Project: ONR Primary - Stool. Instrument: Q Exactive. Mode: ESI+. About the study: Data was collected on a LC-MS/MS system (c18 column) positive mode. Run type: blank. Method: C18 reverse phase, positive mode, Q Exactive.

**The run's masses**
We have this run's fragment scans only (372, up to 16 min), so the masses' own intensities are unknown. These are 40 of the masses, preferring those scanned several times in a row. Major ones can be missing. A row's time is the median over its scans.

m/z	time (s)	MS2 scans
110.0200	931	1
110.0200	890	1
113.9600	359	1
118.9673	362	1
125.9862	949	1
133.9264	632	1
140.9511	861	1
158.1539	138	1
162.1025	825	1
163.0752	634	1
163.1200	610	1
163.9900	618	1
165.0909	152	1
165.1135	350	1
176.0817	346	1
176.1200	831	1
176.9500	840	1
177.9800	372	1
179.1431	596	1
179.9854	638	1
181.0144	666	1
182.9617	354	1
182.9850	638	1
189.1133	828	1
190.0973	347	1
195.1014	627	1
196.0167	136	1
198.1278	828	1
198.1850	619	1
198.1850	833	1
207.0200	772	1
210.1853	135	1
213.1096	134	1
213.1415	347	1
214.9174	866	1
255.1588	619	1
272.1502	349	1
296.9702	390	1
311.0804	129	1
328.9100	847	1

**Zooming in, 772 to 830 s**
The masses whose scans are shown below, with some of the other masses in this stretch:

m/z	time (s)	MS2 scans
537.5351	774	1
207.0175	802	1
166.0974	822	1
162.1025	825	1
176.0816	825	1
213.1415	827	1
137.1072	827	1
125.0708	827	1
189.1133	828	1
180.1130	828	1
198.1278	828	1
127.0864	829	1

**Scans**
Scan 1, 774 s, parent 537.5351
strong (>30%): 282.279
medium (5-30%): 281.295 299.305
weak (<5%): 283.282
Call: Ion C34H69N2O2+, likely [M+H]+ of C34H68N2O2; structure open. Likely class: Fatty Acyls.
Peak assignments: m/z 281.295 C18H37N2+; m/z 282.279 C18H36NO+; m/z 299.305 C18H39N2O+
Candidates for C34H68N2O2 [M+H]+, with the chance of each: 0.54 N-[2-(hexadecanoylamino)ethyl]hexadecanamide, CCCCCCCCCCCCCCCC(=O)NCCNC(=O)CCCCCCCCCCCCCCC; 0.46 other

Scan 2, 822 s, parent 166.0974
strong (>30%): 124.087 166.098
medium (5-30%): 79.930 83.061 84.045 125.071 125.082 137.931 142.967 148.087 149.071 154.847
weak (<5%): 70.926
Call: Composition C8H12N3O+; not identified further.
Peak assignments: m/z 83.061 C4H7N2+ loss of C4H5NO; m/z 84.045 C4H6NO+ loss of C4H6N2; m/z 124.087 C6H10N3+ loss of C2H2O; m/z 125.071 C6H9N2O+ loss of C2H3N; m/z 148.087 C8H10N3+ loss of H2O; m/z 149.071 C8H9N2O+ loss of NH3; m/z 166.098 precursor

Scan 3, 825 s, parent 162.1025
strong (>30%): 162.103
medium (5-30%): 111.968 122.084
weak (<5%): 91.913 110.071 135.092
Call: Ion C9H12N3+, likely [M+H]+ of C9H11N3; structure open.
Peak assignments: m/z 110.071 C5H8N3+ loss of C4H4; m/z 122.084 C7H10N2+•; m/z 135.092 C8H11N2+ loss of HCN; m/z 162.103 precursor
Candidates for C9H11N3 [M+H]+, with the chance of each: 0.06 2-(4,5-diamino-2-methylphenyl)acetonitrile, Cc1cc(N)c(N)cc1CC#N; 0.04 2-(3,4-diamino-2-methylphenyl)acetonitrile, Cc1c(CC#N)ccc(N)c1N; 0.03 2-[(4,6-dimethyl-2-pyridinyl)amino]acetonitrile, Cc1cc(C)nc(NCC#N)c1; 0.87 other

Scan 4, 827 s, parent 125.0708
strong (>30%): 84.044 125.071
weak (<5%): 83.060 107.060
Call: Composition C6H9N2O+; not identified further.
Peak assignments: m/z 83.060 C4H7N2+ loss of C2H2O; m/z 84.044 C4H6NO+ loss of C2H3N; m/z 107.060 C6H7N2+ loss of H2O; m/z 125.071 precursor

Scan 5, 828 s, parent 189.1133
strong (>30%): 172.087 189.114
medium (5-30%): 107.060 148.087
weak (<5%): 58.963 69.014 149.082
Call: Composition C10H13N4+; not identified further.
Peak assignments: m/z 107.060 C6H7N2+ loss of C4H6N2; m/z 148.087 C8H10N3+ loss of C2H3N; m/z 149.082 C7H9N4+ loss of C3H4; m/z 172.087 C10H10N3+ loss of NH3; m/z 189.114 precursor

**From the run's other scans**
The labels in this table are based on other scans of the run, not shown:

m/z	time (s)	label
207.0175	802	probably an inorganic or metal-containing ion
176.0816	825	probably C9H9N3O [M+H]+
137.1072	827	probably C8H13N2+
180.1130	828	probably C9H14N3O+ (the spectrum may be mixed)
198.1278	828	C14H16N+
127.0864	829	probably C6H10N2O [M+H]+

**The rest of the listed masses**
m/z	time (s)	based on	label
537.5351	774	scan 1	probably C34H68N2O2 [M+H]+
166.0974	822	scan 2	C8H12N3O+
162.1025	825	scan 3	probably C9H11N3 [M+H]+
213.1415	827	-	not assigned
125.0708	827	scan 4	C6H9N2O+
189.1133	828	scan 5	C10H13N4+